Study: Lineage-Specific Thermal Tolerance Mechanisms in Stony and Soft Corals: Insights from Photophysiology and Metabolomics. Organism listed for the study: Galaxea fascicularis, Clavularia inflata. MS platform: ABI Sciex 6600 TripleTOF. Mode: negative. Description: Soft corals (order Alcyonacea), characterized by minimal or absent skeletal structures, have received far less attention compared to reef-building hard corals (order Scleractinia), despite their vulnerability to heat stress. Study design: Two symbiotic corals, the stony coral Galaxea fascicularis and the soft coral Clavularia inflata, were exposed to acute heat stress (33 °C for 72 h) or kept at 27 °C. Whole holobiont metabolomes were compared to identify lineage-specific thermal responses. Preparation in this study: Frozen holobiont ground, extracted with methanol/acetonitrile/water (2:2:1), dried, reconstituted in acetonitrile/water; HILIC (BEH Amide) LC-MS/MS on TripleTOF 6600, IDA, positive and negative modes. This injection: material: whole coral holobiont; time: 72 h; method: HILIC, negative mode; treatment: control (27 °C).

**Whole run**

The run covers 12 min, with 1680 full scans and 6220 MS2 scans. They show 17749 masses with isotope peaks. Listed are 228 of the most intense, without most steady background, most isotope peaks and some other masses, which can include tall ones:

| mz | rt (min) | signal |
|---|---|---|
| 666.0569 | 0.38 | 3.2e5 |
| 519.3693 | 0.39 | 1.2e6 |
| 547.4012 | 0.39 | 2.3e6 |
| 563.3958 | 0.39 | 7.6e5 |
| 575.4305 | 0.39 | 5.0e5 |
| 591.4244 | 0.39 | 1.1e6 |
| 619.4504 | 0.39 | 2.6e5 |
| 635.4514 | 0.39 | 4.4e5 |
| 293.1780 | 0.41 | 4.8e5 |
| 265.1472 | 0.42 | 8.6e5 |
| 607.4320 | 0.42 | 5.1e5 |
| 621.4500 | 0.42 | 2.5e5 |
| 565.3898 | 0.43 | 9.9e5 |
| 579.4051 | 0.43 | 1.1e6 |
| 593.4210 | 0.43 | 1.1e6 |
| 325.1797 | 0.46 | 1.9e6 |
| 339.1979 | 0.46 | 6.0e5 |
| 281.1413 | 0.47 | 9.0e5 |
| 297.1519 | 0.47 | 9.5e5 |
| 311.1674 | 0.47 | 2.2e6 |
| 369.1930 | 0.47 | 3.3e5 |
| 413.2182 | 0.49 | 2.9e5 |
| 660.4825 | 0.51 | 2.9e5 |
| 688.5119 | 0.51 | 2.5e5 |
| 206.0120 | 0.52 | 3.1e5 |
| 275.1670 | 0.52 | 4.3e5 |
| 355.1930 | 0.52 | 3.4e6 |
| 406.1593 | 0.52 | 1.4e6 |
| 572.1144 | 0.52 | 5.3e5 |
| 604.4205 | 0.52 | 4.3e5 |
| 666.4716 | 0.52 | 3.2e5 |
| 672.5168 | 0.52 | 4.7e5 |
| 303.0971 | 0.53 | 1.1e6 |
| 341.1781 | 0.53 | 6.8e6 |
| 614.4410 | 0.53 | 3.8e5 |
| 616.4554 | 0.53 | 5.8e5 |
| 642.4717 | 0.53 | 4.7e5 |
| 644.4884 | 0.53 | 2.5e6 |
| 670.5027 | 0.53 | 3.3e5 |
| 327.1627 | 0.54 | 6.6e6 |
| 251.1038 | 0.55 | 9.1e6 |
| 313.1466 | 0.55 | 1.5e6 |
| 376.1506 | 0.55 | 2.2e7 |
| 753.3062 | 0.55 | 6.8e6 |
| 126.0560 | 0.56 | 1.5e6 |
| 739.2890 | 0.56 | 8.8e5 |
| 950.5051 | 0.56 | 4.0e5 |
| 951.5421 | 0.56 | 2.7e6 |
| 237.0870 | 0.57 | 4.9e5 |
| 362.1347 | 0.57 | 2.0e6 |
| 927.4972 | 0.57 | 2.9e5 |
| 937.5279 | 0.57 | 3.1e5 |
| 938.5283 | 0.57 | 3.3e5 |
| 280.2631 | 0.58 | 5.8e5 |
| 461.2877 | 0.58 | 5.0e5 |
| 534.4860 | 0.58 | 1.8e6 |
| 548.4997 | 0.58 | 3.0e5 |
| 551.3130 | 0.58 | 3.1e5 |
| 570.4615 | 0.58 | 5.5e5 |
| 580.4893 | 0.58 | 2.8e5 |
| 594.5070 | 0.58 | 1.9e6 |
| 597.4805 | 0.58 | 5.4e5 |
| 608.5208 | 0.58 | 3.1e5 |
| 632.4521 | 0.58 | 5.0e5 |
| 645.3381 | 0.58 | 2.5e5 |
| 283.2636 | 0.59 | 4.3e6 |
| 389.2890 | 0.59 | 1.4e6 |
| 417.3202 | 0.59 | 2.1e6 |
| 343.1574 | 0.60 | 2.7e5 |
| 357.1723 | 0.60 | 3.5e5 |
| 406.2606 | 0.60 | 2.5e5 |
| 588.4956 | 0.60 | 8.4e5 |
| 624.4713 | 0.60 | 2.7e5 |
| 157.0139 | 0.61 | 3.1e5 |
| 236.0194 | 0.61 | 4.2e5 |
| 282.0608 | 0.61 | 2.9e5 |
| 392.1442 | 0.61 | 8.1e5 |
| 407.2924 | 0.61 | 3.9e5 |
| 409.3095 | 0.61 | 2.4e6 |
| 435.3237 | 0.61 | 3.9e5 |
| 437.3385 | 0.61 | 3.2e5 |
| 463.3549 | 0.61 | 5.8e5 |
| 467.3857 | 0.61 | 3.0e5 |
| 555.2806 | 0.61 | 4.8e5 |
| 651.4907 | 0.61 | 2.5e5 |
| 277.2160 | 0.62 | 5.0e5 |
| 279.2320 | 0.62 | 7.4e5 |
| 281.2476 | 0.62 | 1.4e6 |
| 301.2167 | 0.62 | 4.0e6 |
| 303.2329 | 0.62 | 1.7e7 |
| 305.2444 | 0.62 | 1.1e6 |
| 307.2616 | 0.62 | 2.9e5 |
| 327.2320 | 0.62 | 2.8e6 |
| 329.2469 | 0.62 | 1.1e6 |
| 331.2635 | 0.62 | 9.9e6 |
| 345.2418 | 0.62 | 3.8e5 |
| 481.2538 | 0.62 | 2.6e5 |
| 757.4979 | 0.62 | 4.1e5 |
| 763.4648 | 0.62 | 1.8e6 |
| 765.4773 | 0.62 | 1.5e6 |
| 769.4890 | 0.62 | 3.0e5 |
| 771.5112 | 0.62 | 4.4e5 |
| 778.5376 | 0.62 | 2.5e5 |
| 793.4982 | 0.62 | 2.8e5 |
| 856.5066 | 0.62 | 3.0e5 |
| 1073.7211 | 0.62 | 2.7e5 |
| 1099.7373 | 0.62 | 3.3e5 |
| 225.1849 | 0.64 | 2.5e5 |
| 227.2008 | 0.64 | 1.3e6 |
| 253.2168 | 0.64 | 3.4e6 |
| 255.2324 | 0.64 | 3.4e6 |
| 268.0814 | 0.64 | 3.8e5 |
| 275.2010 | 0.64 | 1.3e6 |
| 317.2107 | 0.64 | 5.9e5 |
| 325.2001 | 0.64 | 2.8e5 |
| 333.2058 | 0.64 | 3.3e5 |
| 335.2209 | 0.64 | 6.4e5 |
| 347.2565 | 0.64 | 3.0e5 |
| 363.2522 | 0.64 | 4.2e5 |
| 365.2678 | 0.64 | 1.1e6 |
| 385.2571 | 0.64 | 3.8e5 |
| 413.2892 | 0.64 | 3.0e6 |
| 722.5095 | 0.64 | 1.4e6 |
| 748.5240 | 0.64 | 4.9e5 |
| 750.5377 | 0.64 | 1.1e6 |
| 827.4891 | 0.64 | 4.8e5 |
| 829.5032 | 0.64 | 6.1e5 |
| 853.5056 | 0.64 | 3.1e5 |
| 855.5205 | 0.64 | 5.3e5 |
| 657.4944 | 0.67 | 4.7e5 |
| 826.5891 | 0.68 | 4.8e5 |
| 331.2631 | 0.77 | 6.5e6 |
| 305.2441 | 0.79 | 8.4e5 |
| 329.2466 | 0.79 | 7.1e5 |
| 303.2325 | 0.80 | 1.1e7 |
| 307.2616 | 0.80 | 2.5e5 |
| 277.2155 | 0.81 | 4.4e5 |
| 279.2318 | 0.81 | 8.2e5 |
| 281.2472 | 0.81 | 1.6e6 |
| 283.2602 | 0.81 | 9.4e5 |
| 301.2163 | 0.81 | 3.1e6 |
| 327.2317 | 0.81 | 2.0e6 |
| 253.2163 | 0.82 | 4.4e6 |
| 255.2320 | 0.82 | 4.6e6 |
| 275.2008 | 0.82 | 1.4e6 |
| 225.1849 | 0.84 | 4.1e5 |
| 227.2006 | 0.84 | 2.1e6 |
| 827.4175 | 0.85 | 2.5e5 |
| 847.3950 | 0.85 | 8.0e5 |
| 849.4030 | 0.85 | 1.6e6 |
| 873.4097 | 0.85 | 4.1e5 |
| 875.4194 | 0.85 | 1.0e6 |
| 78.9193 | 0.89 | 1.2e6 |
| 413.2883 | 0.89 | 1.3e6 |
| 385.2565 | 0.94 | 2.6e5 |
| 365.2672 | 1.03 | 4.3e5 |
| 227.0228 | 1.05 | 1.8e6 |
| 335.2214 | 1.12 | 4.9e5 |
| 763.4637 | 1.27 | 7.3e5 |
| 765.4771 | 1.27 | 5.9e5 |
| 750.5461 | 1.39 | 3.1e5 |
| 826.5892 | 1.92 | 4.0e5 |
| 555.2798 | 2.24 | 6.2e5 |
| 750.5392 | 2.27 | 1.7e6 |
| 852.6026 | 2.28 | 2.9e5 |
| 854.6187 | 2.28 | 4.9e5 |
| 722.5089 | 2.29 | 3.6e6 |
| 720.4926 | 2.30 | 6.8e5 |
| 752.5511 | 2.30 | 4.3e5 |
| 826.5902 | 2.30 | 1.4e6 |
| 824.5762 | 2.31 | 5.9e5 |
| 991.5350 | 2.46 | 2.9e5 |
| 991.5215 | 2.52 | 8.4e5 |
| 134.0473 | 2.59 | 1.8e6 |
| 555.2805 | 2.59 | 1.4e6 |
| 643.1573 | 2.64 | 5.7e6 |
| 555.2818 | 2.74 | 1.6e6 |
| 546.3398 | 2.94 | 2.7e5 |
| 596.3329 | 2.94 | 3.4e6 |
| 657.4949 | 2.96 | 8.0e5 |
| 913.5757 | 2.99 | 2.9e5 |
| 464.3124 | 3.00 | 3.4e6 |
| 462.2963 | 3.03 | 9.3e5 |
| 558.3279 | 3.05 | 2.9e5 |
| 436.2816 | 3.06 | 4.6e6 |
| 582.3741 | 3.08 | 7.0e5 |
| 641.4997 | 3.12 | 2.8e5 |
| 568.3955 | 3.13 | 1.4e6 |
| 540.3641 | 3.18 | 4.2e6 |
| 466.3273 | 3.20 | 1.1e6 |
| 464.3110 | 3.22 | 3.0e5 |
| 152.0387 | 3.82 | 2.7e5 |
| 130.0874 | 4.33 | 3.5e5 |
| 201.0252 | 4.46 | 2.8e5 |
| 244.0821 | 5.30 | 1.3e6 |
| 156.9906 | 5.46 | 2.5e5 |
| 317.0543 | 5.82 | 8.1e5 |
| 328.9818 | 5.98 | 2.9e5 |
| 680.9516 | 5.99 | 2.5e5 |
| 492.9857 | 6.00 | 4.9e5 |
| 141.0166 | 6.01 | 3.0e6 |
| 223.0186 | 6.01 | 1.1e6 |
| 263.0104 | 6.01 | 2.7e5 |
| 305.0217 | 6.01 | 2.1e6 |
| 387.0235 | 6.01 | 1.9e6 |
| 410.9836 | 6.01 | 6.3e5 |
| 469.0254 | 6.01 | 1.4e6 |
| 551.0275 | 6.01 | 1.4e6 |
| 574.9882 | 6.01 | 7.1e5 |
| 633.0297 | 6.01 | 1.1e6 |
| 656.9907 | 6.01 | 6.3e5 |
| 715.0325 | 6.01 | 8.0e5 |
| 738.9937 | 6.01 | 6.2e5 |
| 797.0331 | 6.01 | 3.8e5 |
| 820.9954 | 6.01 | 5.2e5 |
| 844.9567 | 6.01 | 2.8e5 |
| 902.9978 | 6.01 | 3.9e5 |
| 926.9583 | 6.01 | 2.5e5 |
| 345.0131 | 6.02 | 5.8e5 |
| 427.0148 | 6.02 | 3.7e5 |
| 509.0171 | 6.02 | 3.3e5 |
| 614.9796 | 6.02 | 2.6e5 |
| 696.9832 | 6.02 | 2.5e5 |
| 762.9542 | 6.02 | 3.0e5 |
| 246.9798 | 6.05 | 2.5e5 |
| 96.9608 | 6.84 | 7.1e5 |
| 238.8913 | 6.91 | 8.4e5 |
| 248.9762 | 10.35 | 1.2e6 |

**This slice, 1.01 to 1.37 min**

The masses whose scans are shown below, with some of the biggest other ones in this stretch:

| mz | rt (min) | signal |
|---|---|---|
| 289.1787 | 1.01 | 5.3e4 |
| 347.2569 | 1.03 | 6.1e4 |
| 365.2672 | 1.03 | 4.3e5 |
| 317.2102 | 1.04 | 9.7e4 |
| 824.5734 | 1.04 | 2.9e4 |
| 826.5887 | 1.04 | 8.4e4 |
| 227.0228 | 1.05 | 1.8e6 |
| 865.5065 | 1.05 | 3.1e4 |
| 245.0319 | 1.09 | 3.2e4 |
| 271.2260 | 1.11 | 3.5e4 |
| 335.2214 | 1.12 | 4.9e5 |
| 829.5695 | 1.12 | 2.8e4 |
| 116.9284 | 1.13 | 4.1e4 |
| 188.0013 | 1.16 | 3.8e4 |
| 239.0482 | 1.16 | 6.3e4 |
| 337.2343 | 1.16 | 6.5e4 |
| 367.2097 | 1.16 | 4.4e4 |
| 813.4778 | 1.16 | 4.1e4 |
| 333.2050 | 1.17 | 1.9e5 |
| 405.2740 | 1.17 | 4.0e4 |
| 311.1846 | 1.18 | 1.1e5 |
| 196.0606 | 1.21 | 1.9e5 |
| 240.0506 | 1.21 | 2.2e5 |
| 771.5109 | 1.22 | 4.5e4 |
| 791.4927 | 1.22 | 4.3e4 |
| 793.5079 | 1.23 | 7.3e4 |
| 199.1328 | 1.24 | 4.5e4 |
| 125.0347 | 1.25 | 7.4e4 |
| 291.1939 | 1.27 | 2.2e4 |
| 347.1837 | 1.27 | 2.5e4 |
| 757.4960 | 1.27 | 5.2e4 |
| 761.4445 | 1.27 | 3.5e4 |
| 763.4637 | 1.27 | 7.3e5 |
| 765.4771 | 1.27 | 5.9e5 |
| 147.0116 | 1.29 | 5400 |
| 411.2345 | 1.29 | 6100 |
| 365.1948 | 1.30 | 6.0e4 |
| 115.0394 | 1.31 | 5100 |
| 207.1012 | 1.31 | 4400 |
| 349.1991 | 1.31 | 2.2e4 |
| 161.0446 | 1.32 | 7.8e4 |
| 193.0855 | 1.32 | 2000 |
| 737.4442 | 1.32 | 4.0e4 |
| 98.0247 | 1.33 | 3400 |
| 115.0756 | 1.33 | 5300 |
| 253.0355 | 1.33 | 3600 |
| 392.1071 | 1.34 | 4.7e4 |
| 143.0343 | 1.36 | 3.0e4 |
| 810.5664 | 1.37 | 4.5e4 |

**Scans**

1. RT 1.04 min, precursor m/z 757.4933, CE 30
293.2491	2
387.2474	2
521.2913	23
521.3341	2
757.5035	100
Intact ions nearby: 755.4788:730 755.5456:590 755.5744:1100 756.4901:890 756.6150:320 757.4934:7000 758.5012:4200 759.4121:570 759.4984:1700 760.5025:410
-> Tentative formulas, best first: C41H74O10P- 0.22. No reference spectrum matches.

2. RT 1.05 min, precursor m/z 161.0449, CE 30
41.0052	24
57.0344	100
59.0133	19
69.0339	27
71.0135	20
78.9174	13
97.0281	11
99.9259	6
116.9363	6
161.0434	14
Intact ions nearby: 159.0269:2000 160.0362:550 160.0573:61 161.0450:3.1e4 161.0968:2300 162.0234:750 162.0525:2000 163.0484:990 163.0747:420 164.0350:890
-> C6H9O5-; most likely C6H10O5 as [M-H]-. No structure assigned. (p = 0.88).
Peak assignments:
- m/z 161.0434 C6H9O5- precursor
- m/z 97.0281 C5H5O2- (loss of CH2O2 + H2O)
- m/z 71.0135 C3H3O2- (loss of C3H6O3)
- m/z 69.0339 C4H5O- (loss of C2H4O4)
- m/z 59.0133 C2H3O2-
- m/z 57.0344 C3H5O-
Chance of each structure for C6H10O5 [M-H]-:
- 5,6-dihydroxy-2-oxohexanoic acid, O=C(O)C(=O)CCC(O)CO, p=7%
- 1,6-anhydro-b-glucose, OC1C2COC(O2)C(O)C1O, p=4%
- 3-hydroxy-5-(hydroxymethyl)oxolane-3-carboxylic acid, O=C(O)C1(O)COC(CO)C1, p=3%
- not listed, p=86%

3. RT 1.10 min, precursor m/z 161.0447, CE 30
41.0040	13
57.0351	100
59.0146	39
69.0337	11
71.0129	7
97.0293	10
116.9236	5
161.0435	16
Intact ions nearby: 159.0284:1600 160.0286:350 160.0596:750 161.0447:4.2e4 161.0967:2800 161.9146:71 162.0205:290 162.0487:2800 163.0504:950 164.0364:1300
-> C6H9O5-; most likely C6H10O5 as [M-H]-. No structure assigned. (p = 0.89).
Peak assignments:
- m/z 161.0435 C6H9O5- precursor
- m/z 97.0293 C5H5O2- (loss of CH2O2 + H2O)
- m/z 71.0129 C3H3O2- (loss of C3H6O3)
- m/z 69.0337 C4H5O- (loss of C2H4O4)
- m/z 59.0146 C2H3O2-
- m/z 57.0351 C3H5O-
- m/z 41.0040 C2HO-
Chance of each structure for C6H10O5 [M-H]-:
- 5,6-dihydroxy-2-oxohexanoic acid, O=C(O)C(=O)CCC(O)CO, p=7%
- 1,6-anhydro-b-glucose, OC1C2COC(O2)C(O)C1O, p=4%
- 3-hydroxy-5-(hydroxymethyl)oxolane-3-carboxylic acid, O=C(O)C1(O)COC(CO)C1, p=3%
- not listed, p=86%

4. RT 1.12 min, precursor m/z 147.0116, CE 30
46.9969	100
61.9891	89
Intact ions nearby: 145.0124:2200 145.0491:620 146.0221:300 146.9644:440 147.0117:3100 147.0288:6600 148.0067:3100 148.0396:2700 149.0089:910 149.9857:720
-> Best ion formula, uncertain: C5H7O3S-. (p = 0.64) The spectrum may be mixed.
Peak assignments:
- m/z 46.9969 CH3S-

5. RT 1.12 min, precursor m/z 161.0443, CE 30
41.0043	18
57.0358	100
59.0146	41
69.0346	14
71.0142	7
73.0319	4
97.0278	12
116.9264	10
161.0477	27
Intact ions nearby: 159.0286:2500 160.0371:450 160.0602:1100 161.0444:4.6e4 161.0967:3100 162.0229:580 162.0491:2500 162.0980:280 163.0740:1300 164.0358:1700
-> C6H9O5-; most likely C6H10O5 as [M-H]-. No structure assigned. (p = 0.89).
Peak assignments:
- m/z 97.0278 C5H5O2- (loss of CH2O2 + H2O)
- m/z 71.0142 C3H3O2- (loss of C3H6O3)
- m/z 69.0346 C4H5O- (loss of C2H4O4)
- m/z 59.0146 C2H3O2-
- m/z 57.0358 C3H5O-
- m/z 41.0043 C2HO-
Chance of each structure for C6H10O5 [M-H]-:
- 5,6-dihydroxy-2-oxohexanoic acid, O=C(O)C(=O)CCC(O)CO, p=7%
- 1,6-anhydro-b-glucose, OC1C2COC(O2)C(O)C1O, p=4%
- 3-hydroxy-5-(hydroxymethyl)oxolane-3-carboxylic acid, O=C(O)C1(O)COC(CO)C1, p=3%
- not listed, p=86%

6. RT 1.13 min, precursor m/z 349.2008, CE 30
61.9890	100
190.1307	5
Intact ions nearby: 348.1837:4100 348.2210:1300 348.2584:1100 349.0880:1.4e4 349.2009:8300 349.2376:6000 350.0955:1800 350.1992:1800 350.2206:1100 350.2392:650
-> Best ion formula, uncertain: C20H29O5-. This scan alone may not settle the call. Some main peaks are unassigned, so the spectrum may be mixed. The spectrum may be mixed.

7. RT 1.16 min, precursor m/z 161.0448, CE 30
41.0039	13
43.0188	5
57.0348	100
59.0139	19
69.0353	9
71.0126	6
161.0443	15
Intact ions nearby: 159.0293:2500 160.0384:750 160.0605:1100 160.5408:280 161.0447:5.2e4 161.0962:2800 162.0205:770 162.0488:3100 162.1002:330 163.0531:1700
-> C6H9O5-; most likely C6H10O5 as [M-H]-. No structure assigned. (p = 0.89).
Peak assignments:
- m/z 161.0443 C6H9O5- precursor
- m/z 71.0126 C3H3O2- (loss of C3H6O3)
- m/z 69.0353 C4H5O- (loss of C2H4O4)
- m/z 59.0139 C2H3O2-
- m/z 57.0348 C3H5O-
- m/z 43.0188 C2H3O-
- m/z 41.0039 C2HO-
Chance of each structure for C6H10O5 [M-H]-:
- 5,6-dihydroxy-2-oxohexanoic acid, O=C(O)C(=O)CCC(O)CO, p=7%
- 1,6-anhydro-b-glucose, OC1C2COC(O2)C(O)C1O, p=4%
- 3-hydroxy-5-(hydroxymethyl)oxolane-3-carboxylic acid, O=C(O)C1(O)COC(CO)C1, p=3%
- not listed, p=86%

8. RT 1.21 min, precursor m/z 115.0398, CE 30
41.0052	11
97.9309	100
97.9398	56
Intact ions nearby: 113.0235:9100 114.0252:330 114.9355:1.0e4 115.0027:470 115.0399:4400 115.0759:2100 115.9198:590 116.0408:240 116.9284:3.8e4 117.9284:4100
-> Best ion formula, uncertain: C5H7O3-. This scan alone may not settle the call. Some main peaks are unassigned, so the spectrum may be mixed. The spectrum may be mixed.

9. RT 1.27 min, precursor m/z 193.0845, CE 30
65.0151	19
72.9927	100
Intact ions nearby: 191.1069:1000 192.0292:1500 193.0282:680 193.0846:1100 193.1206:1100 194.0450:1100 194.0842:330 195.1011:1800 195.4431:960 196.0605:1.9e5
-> Best ion formula, uncertain: C11H13O3-. This scan alone may not settle the call. (p = 0.85) The spectrum may be mixed.
Peak assignments:
- m/z 72.9927 C2HO3-

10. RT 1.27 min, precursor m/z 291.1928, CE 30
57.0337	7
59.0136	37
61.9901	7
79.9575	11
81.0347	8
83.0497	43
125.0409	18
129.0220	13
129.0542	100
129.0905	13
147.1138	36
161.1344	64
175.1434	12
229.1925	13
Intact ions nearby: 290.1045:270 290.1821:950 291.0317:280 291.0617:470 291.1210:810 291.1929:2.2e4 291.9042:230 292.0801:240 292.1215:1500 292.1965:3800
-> Composition C18H27O3-; not identified further. (p = 0.97).
Peak assignments:
- m/z 161.1344 C12H17-
- m/z 129.0905 C7H13O2-
- m/z 129.0542 C6H9O3-
- m/z 83.0497 C5H7O-
- m/z 81.0347 C5H5O-
- m/z 59.0136 C2H3O2-
- m/z 57.0337 C3H5O-

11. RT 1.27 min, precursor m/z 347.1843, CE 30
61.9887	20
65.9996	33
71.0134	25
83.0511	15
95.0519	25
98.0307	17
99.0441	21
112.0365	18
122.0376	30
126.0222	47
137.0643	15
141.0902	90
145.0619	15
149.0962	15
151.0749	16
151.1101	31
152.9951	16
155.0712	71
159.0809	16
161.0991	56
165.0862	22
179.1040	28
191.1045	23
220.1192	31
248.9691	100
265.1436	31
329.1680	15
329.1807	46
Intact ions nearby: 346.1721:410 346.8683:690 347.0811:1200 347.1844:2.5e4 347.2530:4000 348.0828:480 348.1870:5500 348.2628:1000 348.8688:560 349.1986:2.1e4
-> Composition C20H27O5-; not identified further. This scan alone may not settle the call. Some main peaks are unassigned, so the spectrum may be mixed.

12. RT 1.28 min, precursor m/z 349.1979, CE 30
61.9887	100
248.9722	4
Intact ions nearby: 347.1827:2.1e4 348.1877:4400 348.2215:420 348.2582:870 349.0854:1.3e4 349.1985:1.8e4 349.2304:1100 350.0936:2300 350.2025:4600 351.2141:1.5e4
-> Best ion formula, uncertain: C20H29O5-. This scan alone may not settle the call. Some main peaks are unassigned, so the spectrum may be mixed.

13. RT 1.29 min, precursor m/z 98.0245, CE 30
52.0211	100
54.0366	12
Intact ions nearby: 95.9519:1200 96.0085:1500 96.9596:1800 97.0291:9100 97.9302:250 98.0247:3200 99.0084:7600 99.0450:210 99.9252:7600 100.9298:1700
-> Best ion formula, uncertain: C4H4NO2-. May be an in-source fragment.

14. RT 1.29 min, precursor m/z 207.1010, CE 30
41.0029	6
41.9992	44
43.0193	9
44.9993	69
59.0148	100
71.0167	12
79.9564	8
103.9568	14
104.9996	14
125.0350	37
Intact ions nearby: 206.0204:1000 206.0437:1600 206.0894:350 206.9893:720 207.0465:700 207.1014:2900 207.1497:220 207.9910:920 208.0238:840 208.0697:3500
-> Best ion formula, uncertain: C12H15O3-. This scan alone may not settle the call. (p = 0.72).
Peak assignments:
- m/z 59.0148 C2H3O2-
- m/z 44.9993 CHO2-
- m/z 43.0193 C2H3O-
- m/z 41.0029 C2HO-

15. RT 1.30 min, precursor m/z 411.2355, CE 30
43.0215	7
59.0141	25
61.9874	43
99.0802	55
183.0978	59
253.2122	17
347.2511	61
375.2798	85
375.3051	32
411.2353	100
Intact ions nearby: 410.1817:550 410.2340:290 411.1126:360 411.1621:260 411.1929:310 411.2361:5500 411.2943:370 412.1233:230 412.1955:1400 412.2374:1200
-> Best ion formula, uncertain: C22H35O7-. This scan alone may not settle the call. Some main peaks are unassigned, so the spectrum may be mixed.

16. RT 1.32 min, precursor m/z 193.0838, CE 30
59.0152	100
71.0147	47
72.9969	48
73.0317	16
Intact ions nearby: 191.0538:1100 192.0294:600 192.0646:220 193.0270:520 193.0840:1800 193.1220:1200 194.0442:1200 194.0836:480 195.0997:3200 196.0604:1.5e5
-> Best ion formula, uncertain: C11H13O3-. This scan alone may not settle the call. (p = 0.83) The spectrum may be mixed.
Peak assignments:
- m/z 71.0147 C3H3O2-
- m/z 59.0152 C2H3O2-

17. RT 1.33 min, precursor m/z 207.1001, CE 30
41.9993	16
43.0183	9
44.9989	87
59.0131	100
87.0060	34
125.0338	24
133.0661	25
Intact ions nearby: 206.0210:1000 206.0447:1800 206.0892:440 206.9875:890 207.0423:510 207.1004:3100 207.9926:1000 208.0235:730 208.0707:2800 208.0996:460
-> Best ion formula, uncertain: C12H15O3-. This scan alone may not settle the call. (p = 0.72).
Peak assignments:
- m/z 133.0661 C9H9O- (loss of C3H6O2)
- m/z 59.0131 C2H3O2-
- m/z 44.9989 CHO2-
- m/z 43.0183 C2H3O-

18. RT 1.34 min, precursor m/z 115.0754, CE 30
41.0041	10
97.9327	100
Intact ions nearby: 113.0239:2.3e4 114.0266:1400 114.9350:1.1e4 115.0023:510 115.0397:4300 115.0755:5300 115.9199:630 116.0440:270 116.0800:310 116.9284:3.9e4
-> Composition C6H11O2-; not identified further. This scan alone may not settle the call. Some main peaks are unassigned, so the spectrum may be mixed. The spectrum may be mixed.

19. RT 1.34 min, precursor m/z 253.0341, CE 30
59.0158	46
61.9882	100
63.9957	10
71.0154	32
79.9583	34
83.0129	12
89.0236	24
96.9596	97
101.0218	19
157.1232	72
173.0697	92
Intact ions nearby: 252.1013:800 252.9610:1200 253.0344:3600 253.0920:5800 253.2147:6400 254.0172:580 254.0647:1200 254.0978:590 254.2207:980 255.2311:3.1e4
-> Precursor loses HPO3 to 173.0697. Fragments with one fitting formula: 89.0236 C3H5O3-, 71.0154 C3H3O2-. Commonly read as 89.0236 (lactate), though other structures fit. Tentative formulas, best first: C3H15N2O7P2- 0.12. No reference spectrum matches. The spectrum may be mixed.

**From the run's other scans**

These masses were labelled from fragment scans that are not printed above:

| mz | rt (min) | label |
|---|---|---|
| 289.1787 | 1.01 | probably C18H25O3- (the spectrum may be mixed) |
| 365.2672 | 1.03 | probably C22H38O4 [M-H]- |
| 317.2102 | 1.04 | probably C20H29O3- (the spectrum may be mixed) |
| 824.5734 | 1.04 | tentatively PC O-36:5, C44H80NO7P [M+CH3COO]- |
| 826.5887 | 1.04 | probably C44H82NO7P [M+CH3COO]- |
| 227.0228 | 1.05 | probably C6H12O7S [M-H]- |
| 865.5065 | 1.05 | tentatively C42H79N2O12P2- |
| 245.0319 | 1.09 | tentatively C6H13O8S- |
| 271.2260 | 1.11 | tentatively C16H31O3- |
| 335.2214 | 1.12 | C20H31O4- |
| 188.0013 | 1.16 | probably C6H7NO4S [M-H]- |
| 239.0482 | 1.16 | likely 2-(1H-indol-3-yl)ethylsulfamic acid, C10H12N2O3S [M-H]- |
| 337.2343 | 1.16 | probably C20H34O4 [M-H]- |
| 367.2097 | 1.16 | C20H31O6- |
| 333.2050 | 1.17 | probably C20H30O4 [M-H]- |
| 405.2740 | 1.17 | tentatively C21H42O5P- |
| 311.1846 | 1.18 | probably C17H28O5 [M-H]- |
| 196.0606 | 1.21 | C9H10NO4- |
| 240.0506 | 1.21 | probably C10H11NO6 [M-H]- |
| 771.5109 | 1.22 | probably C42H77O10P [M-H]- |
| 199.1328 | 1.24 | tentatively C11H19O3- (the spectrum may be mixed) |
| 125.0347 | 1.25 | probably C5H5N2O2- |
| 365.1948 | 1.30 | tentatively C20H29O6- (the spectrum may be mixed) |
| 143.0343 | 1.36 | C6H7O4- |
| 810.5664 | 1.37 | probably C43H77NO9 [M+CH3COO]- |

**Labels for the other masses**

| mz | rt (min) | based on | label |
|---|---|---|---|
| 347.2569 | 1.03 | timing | probably [M-H-H2O]- of the molecule that gives 365.2672 (C22H38O4) |
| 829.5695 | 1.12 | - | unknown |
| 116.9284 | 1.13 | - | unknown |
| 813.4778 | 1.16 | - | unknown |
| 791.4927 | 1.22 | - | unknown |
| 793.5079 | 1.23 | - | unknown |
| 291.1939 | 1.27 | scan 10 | C18H27O3- |
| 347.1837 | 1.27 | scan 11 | probably C20H27O5- (the spectrum may be mixed) |
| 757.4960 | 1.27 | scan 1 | unknown |
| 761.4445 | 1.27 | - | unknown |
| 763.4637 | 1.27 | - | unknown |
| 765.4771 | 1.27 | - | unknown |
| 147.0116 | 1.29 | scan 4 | tentatively C5H7O3S- (the spectrum may be mixed) |
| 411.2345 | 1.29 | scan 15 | tentatively C22H35O7- (the spectrum may be mixed) |
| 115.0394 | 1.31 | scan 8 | tentatively C5H7O3- (the spectrum may be mixed) |
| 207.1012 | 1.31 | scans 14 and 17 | tentatively C12H15O3- |
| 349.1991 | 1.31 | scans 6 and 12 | tentatively C20H29O5- (the spectrum may be mixed) |
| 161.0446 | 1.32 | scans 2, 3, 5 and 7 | probably C6H10O5 [M-H]- |
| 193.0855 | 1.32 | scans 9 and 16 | tentatively C11H13O3- (the spectrum may be mixed) |
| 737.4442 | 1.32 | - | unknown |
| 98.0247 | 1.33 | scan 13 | tentatively C4H4NO2- |
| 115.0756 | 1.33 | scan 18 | probably C6H11O2- (the spectrum may be mixed) |
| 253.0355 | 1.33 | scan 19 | unknown |
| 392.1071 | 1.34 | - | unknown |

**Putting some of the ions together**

- At 1.03 min, 2 masses probably come from one molecule, C22H38O4: 365.2672 [M-H]- and 347.2569 [M-H-H2O]-.